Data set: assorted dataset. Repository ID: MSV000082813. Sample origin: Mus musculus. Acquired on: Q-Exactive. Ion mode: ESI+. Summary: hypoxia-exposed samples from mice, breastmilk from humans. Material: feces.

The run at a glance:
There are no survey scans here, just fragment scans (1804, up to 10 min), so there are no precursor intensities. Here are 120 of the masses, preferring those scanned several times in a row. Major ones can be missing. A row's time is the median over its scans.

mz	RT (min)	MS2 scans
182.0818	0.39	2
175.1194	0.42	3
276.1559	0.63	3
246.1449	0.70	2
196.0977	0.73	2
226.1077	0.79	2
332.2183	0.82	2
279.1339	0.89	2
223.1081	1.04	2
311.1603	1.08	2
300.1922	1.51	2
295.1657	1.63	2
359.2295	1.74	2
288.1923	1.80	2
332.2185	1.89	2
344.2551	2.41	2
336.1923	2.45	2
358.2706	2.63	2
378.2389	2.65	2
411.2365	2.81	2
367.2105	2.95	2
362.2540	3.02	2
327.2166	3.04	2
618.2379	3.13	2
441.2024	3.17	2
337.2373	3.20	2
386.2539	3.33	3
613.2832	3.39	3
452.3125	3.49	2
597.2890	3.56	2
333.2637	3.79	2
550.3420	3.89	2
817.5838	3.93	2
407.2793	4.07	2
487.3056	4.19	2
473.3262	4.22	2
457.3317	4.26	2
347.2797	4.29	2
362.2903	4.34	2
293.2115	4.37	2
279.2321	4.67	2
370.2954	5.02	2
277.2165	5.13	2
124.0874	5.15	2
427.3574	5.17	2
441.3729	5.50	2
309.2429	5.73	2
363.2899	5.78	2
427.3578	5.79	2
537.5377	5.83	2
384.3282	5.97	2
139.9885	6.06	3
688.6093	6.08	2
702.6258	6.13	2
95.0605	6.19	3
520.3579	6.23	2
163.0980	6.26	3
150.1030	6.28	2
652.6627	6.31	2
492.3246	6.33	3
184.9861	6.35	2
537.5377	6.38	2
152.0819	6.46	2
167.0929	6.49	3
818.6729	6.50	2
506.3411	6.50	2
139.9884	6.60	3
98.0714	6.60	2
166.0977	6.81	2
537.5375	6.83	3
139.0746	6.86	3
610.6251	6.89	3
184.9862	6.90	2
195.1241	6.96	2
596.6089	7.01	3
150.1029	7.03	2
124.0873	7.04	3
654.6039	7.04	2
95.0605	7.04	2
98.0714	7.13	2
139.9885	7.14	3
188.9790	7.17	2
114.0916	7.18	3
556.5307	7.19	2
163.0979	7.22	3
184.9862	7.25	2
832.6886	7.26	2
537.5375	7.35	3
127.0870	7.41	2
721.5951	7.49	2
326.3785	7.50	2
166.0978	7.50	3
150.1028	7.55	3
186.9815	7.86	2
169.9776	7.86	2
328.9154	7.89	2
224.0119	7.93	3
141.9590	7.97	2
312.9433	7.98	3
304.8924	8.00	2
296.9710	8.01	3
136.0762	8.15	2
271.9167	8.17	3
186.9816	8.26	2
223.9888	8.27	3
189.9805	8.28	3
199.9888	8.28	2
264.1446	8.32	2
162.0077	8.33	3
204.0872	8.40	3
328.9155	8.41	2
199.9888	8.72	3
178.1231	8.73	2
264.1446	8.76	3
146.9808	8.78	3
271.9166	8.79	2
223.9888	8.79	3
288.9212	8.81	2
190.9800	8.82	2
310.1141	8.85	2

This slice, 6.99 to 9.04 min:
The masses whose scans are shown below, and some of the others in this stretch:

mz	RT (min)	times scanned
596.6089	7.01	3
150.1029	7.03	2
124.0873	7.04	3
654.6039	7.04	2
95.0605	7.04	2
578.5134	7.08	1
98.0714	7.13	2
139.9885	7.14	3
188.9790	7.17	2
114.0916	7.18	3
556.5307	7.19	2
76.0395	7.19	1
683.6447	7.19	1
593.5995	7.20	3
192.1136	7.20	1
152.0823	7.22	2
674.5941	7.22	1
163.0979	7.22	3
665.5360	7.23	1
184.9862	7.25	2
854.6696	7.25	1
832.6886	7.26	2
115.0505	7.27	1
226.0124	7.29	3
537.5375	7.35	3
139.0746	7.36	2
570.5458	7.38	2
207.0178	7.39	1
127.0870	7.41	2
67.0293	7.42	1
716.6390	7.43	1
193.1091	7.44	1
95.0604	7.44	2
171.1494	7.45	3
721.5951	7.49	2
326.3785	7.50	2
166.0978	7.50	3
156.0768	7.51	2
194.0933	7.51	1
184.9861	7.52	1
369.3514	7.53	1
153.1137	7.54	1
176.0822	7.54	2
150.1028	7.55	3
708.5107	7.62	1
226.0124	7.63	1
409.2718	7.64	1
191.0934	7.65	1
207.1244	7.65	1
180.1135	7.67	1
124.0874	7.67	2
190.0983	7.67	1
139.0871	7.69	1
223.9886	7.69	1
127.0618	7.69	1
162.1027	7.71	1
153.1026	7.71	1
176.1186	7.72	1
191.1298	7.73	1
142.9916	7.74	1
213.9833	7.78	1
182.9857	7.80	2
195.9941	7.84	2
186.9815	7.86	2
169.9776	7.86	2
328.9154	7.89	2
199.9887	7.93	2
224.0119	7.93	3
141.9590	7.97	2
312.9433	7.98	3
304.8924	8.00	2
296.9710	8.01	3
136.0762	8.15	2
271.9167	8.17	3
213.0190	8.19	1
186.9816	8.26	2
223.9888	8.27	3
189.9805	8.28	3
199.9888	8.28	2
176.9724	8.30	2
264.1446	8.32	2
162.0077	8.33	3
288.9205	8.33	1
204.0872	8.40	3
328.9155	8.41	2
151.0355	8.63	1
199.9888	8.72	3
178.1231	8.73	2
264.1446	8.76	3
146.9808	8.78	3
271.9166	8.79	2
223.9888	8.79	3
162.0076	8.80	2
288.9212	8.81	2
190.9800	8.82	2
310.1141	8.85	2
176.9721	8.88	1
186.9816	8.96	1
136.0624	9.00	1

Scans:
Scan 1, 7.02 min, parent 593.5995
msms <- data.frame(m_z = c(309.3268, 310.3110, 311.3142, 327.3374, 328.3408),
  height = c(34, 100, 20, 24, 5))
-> Fragments: 327.3374 C20H43N2O+, 310.3110 C20H40NO+, 309.3268 C20H41N2+. [M+H]+ of C38H76N2O2; probably CCCCCCCCCCCCCCCCCC(=O)NCCNC(=O)CCCCCCCCCCCCCCCCC or a near isomer. Class: Fatty Acyls.

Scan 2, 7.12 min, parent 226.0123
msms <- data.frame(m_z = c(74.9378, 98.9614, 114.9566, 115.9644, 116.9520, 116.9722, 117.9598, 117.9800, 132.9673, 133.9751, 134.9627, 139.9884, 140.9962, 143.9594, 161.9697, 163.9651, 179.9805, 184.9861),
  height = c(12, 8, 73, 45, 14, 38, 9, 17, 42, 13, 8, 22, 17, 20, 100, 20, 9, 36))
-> Reads as inorganic or metal-containing ion.

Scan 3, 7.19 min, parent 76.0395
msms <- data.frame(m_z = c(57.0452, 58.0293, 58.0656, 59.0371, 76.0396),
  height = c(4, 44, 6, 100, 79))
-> The ion is C2H6NO2+. May be an in-source fragment.

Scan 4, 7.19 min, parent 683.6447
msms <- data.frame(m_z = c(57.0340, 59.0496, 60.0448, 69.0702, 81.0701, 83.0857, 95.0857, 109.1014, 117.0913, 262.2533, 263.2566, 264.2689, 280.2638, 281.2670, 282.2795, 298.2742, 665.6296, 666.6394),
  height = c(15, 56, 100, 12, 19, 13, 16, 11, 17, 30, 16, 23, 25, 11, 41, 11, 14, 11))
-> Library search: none. Formula candidates: C45H83N2O2+, score 0.40. Fragments with one fitting formula: 117.0913 C6H13O2+, 95.0857 C7H11+, 81.0701 C6H9+, 60.0448 C2H6NO+, 59.0496 C3H7O+.

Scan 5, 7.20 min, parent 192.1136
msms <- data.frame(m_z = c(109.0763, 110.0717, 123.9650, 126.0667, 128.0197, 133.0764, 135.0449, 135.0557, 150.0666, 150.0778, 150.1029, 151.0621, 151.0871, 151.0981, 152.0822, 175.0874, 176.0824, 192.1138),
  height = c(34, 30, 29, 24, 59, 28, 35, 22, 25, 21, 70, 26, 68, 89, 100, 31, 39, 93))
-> Best ion formula, uncertain: C10H14N3O+. This spectrum alone may not be enough to confirm it.

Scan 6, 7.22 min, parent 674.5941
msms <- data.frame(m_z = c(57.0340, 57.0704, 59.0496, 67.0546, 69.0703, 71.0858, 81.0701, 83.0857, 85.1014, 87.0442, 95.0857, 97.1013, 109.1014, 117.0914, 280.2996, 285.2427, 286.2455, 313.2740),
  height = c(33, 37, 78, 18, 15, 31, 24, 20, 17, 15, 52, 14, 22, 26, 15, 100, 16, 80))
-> Assigned product ions: 313.2740 C19H37O3+, 285.2427 C17H33O3+, 95.0857 C7H11+, 59.0496 C3H7O+. C39H80NO7+; most likely C39H76O7 as [M+NH4]+. No structure assigned.

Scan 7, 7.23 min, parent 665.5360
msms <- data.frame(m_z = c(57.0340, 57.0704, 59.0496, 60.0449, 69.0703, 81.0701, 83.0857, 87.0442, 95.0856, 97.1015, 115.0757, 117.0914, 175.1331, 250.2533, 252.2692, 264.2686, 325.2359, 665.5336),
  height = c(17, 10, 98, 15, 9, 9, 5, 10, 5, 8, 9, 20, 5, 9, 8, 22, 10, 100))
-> Best ion formula, uncertain: C38H74NaO7+. This scan alone may not settle the call.

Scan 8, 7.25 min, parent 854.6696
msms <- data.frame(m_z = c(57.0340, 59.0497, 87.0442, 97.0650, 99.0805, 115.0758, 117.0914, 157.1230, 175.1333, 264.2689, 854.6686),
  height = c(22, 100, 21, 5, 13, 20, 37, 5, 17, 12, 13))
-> Probably HexCer 41:0;O4, C47H93NO10, as [M+Na]+. This ion alone may not settle the call.

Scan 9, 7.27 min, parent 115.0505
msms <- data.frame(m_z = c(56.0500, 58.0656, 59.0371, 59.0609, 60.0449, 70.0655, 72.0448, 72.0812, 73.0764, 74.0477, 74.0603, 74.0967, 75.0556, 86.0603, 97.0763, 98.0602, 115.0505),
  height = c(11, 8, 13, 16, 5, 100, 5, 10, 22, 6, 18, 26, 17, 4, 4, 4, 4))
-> Best ion formula, uncertain: C4H7N2O2+. This spectrum alone may not be enough to confirm it. Some main peaks are unassigned, so the spectrum may be mixed.

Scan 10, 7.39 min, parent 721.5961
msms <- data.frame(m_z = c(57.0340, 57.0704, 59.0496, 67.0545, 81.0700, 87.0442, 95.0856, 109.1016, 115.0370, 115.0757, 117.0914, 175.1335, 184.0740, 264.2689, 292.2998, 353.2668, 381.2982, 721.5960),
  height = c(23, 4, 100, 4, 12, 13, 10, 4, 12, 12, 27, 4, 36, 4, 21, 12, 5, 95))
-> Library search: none. No formula scored well. Fragments with one fitting formula: 117.0914 C6H13O2+, 115.0757 C6H11O2+, 87.0442 C4H7O2+, 59.0496 C3H7O+, 57.0340 C3H5O+.

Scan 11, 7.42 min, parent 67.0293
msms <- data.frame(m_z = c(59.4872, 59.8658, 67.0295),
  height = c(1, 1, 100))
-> Best ion formula, uncertain: C3H3N2+. May be an in-source fragment.

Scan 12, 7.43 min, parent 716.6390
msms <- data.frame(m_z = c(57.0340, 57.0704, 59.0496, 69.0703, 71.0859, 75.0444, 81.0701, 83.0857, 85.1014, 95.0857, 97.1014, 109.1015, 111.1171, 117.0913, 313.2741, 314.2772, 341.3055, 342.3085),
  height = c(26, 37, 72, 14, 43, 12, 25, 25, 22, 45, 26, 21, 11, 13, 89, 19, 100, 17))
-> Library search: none. Formula candidates: C42H86NO7+, score 0.55. Under C42H86NO7+: fragments: 341.3055 C21H41O3+, 313.2741 C19H37O3+, 59.0496 C3H7O+.

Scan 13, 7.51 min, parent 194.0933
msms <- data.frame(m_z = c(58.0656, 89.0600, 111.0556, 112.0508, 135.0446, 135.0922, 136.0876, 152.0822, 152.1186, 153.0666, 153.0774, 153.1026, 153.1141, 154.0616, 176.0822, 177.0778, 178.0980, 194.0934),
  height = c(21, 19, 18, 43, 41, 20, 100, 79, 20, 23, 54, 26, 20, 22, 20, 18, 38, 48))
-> Assigned product ions: 152.0822 C7H10N3O+, 136.0876 C7H10N3+, 112.0508 C4H6N3O+. C9H12N3O2+; most likely C9H11N3O2 as [M+H]+. No structure assigned.

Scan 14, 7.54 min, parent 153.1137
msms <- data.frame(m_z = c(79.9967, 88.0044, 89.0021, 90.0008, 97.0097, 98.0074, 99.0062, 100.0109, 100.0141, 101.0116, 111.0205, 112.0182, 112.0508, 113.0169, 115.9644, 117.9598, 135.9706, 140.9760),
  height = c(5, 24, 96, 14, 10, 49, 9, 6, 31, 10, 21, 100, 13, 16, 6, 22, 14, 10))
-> Best ion formula, uncertain: C7H13N4+. Some main peaks are unassigned, so the spectrum may be mixed.

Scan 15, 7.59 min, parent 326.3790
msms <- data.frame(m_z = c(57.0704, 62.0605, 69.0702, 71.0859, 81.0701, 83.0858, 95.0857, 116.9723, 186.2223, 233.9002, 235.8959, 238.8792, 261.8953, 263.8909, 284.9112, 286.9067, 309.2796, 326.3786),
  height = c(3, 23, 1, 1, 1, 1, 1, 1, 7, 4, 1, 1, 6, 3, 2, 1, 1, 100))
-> Best ion formula, uncertain: C22H48N+. This scan alone may not settle the call.

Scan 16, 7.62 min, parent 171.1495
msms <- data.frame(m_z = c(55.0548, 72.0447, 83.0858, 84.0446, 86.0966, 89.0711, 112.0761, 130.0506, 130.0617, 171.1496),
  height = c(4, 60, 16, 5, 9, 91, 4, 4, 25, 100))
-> Assigned product ions: 112.0761 C6H10NO+, 89.0711 C3H9N2O+, 86.0966 C5H12N+, 84.0446 C4H6NO+, 83.0858 C6H11+, 72.0447 C3H6NO+. C9H19N2O+; most likely C9H18N2O as [M+H]+. No structure assigned.
Possible structures for C9H18N2O [M+H]+ (probability):
3-Cyclohexyl-1,1-dimethylurea, CN(C)C(=O)NC1CCCCC1: 45%
none of these: 55%

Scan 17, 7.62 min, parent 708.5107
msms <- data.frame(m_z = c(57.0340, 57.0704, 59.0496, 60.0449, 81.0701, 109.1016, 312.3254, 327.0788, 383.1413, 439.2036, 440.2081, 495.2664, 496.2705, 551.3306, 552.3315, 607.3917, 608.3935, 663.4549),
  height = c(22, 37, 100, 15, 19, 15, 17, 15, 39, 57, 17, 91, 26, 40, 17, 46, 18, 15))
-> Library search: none. No formula scored well. Losses from the precursor: C2H7N to 663.4549. Fragments with one fitting formula: 81.0701 C6H9+, 60.0449 C2H6NO+, 59.0496 C3H7O+, 57.0704 C4H9+, 57.0340 C3H5O+.

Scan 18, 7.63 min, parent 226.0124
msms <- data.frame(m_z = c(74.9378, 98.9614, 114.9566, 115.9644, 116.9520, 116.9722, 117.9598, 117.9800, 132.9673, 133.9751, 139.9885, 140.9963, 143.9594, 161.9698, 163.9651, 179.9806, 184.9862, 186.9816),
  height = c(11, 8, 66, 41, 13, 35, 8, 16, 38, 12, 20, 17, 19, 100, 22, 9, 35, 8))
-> Reads as inorganic or metal-containing ion.

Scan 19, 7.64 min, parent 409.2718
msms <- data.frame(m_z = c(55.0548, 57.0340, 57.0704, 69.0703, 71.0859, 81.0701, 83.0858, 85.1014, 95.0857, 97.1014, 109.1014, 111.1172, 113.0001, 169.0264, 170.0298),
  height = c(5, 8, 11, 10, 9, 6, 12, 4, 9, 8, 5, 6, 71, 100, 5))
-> Fragment formulas: 169.0264 C4H10O5P+, 113.0001 CH6O4P+, 95.0857 C7H11+, 83.0858 C6H11+, 69.0703 C5H9+, 57.0704 C4H9+. C20H42O6P+; most likely C20H41O6P as [M+H]+. No structure assigned.
Possible structures for C20H41O6P [M+H]+ (probability):
CCCCCCCCCCCCCCCC1OCC(COP(=O)(O)OC)O1 (in silico): 19%
none of these: 81%

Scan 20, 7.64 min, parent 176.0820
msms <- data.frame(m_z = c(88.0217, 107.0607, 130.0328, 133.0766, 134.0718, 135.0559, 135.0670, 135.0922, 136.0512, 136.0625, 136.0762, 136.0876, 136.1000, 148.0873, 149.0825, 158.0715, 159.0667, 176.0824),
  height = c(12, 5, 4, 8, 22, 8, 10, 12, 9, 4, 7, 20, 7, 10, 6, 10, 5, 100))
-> Fragments: 158.0715 C9H8N3+, 148.0873 C8H10N3+, 136.0512 C6H6N3O+, 134.0718 C7H8N3+. Best ion formula, uncertain: C9H10N3O+.

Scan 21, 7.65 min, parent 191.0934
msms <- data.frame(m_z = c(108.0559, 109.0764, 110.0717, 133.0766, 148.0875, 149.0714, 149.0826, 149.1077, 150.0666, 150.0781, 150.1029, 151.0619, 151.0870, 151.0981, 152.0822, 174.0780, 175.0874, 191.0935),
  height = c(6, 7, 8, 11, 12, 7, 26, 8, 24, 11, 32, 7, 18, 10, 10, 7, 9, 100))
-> Peaks explained: 152.0822 C7H10N3O+, 151.0870 C8H11N2O+, 150.0666 C7H8N3O+, 149.0826 C7H9N4+, 148.0875 C8H10N3+, 133.0766 C8H9N2+. Best ion formula, uncertain: C9H11N4O+.

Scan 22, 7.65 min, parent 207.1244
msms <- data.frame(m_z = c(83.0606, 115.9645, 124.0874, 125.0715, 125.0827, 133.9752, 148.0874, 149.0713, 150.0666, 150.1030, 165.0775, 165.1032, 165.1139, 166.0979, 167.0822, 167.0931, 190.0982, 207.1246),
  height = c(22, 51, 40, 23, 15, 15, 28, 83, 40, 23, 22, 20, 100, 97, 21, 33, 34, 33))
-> The ion is C10H15N4O+. This scan alone may not settle the call.

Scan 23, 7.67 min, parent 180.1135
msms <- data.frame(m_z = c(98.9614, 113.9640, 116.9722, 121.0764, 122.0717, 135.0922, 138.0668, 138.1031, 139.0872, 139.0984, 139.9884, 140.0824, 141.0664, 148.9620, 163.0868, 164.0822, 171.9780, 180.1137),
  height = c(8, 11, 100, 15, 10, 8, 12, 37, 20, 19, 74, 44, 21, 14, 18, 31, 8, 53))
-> The ion is C9H14N3O+. This scan alone may not settle the call.

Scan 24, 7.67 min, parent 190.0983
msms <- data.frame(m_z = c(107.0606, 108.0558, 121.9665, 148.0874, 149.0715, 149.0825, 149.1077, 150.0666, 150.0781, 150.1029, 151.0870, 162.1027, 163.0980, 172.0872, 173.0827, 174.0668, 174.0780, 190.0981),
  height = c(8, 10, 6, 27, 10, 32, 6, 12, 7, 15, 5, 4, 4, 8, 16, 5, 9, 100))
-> Best ion formula, uncertain: C10H12N3O+. This ion alone may not settle the call.

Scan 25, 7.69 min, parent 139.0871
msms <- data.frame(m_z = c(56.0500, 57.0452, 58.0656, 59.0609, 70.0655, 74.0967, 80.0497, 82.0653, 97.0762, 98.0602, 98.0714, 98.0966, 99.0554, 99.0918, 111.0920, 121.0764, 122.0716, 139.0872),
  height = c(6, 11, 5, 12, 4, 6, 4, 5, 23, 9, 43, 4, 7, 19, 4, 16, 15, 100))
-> Fragment formulas: 121.0764 C7H9N2+, 97.0762 C5H9N2+, 59.0609 C2H7N2+. C7H11N2O+; most likely C7H10N2O as [M+H]+. No structure assigned.

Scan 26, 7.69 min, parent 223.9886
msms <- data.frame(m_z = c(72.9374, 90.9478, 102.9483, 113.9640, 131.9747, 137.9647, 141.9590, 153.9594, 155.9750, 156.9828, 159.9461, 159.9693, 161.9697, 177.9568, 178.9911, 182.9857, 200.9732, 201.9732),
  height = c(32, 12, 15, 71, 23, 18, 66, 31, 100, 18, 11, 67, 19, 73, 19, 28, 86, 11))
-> Reads as inorganic or metal-containing ion.

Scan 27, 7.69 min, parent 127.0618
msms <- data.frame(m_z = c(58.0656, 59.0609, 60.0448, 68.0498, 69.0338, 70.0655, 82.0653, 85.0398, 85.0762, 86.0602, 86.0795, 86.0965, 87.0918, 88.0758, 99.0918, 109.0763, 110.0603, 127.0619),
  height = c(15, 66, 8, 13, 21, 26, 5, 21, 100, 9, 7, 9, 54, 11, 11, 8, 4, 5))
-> Peaks explained: 85.0398 C3H5N2O+, 60.0448 C2H6NO+, 59.0609 C2H7N2+. C4H7N4O+; most likely C4H6N4O as [M+H]+. No structure assigned.

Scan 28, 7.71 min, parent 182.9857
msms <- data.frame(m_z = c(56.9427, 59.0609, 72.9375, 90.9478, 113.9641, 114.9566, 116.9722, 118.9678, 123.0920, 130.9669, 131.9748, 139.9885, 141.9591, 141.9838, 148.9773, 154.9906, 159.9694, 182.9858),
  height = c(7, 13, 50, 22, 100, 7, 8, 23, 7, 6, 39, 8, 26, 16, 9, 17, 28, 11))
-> Reads as inorganic or metal-containing ion.

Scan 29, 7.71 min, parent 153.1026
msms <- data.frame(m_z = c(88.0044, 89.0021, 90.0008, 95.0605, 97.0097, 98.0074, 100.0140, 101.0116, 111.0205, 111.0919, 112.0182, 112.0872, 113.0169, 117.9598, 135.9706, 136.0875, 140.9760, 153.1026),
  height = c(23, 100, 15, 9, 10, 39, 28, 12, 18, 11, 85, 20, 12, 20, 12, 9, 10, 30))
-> Best ion formula, uncertain: C8H13N2O+. This scan alone may not settle the call. Some main peaks are unassigned, so the spectrum may be mixed.

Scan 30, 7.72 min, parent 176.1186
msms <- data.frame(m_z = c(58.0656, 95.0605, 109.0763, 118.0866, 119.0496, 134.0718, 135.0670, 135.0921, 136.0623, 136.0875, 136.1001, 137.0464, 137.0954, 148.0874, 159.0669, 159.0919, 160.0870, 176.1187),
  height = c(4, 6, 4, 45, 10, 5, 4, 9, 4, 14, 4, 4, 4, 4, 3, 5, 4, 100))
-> The ion is C10H14N3+. This scan alone may not settle the call.

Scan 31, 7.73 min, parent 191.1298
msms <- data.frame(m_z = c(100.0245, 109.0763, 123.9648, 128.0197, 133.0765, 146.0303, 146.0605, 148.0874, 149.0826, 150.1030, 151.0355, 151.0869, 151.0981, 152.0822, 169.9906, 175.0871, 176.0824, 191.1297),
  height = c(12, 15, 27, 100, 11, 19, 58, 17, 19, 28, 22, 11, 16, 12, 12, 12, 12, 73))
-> Best ion formula, uncertain: C10H15N4+. This spectrum alone may not be enough to confirm it.

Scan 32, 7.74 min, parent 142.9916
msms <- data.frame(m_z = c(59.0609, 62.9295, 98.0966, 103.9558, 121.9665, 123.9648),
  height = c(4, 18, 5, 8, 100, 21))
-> Probably not a sample metabolite as such: copper adduct ion, CuC6H8+.

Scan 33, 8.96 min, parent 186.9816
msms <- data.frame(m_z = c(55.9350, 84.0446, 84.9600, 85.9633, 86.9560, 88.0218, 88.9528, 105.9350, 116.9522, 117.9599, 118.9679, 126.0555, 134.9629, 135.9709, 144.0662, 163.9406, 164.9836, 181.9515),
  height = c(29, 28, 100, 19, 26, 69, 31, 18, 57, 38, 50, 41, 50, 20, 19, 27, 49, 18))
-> Reads as inorganic or metal-containing ion.

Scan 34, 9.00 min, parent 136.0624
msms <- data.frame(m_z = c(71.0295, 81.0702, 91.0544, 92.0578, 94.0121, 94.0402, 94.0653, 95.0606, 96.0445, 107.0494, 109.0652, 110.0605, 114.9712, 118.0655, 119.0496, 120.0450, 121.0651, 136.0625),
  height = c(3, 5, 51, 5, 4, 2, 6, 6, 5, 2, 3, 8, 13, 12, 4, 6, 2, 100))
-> Best ion formula, uncertain: C5H6N5+.

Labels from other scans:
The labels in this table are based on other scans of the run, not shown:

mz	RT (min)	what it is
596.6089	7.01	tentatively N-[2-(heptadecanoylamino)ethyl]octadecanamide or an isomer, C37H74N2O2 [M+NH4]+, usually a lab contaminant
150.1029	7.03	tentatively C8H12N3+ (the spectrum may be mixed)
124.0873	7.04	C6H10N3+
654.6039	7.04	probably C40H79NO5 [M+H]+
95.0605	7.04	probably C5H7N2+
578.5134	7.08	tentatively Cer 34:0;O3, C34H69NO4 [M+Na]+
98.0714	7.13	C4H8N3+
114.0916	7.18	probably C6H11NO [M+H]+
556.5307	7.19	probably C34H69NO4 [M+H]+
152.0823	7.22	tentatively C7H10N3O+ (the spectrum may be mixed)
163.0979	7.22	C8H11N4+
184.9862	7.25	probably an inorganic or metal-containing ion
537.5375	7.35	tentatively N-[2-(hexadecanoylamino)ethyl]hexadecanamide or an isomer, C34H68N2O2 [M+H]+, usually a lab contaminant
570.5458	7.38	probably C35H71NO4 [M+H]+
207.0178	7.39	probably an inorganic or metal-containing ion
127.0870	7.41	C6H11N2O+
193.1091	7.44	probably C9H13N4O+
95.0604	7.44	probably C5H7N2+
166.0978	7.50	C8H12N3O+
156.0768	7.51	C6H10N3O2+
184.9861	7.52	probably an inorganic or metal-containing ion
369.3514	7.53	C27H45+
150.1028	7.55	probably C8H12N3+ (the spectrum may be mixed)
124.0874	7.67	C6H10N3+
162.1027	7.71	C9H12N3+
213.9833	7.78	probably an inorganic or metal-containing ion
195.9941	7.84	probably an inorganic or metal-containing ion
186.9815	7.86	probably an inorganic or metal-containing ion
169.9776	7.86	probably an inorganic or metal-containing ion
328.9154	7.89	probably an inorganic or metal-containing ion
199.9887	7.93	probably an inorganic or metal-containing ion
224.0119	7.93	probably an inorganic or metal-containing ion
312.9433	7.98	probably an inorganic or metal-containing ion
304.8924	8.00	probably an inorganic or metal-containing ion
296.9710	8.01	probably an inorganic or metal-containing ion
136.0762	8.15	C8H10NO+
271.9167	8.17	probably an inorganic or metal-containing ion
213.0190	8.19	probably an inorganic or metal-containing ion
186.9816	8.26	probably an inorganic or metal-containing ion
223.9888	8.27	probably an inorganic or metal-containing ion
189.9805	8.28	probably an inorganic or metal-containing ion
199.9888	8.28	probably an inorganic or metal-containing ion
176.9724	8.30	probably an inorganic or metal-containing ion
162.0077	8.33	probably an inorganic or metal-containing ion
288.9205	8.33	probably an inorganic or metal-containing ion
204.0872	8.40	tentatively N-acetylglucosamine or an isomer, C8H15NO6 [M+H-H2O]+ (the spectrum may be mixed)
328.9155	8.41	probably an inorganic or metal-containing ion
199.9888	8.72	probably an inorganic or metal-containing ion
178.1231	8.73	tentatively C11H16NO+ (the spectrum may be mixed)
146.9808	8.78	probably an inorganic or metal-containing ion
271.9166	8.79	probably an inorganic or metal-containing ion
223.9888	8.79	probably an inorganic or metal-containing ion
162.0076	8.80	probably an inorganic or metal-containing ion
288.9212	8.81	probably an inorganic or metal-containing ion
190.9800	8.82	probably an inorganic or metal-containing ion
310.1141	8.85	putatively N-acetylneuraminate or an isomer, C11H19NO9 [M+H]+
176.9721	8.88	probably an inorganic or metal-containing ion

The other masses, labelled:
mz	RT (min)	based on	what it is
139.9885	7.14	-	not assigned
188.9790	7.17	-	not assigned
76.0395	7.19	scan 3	probably C2H6NO2+
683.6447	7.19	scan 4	not assigned
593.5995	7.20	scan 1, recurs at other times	likely CCCCCCCCCCCCCCCCCC(=O)NCCNC(=O)CCCCCCCCCCCCCCCCC or an isomer, C38H76N2O2 [M+H]+, usually a lab contaminant (perhaps background, or a peak's tail)
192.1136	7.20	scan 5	tentatively C10H14N3O+
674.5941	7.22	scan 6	probably C39H76O7 [M+NH4]+
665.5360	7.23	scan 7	tentatively C38H74NaO7+
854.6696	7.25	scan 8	likely HexCer 41:0;O4, C47H93NO10 [M+Na]+
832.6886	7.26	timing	probably [M+H]+ of the molecule that gives 854.6696 (likely HexCer 41:0;O4)
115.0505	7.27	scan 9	tentatively C4H7N2O2+ (the spectrum may be mixed)
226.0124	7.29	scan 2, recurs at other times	probably an inorganic or metal-containing ion (perhaps background, or a peak's tail)
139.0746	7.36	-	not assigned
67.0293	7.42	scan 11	tentatively C3H3N2+
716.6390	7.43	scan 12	not assigned
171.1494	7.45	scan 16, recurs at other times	probably C9H18N2O [M+H]+ (perhaps background, or a peak's tail)
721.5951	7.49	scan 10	not assigned
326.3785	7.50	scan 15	tentatively C22H48N+
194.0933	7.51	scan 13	probably C9H11N3O2 [M+H]+
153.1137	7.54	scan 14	tentatively C7H13N4+ (the spectrum may be mixed)
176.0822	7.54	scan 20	tentatively C9H10N3O+
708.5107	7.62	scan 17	not assigned
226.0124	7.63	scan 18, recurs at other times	probably an inorganic or metal-containing ion (perhaps background, or a peak's tail)
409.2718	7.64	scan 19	probably C20H41O6P [M+H]+
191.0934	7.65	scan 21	tentatively C9H11N4O+
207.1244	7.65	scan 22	probably C10H15N4O+
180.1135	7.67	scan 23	probably C9H14N3O+
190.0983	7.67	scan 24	tentatively C10H12N3O+
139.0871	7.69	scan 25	probably C7H10N2O [M+H]+
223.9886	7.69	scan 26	probably an inorganic or metal-containing ion
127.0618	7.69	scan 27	probably C4H6N4O [M+H]+
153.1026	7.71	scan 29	tentatively C8H13N2O+ (the spectrum may be mixed)
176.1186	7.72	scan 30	probably C10H14N3+
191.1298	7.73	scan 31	tentatively C10H15N4+
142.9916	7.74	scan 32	probably a copper adduct ion
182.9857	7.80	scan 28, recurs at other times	probably an inorganic or metal-containing ion (perhaps background, or a peak's tail)
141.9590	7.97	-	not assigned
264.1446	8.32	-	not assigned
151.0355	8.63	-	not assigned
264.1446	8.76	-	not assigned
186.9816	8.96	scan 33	probably an inorganic or metal-containing ion
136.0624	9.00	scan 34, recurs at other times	tentatively C5H6N5+ (perhaps background, or a peak's tail)

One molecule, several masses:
- At 7.25 min, 2 masses probably come from one molecule, likely HexCer 41:0;O4 (C47H93NO10): 854.6696 [M+Na]+ and 832.6886 [M+H]+.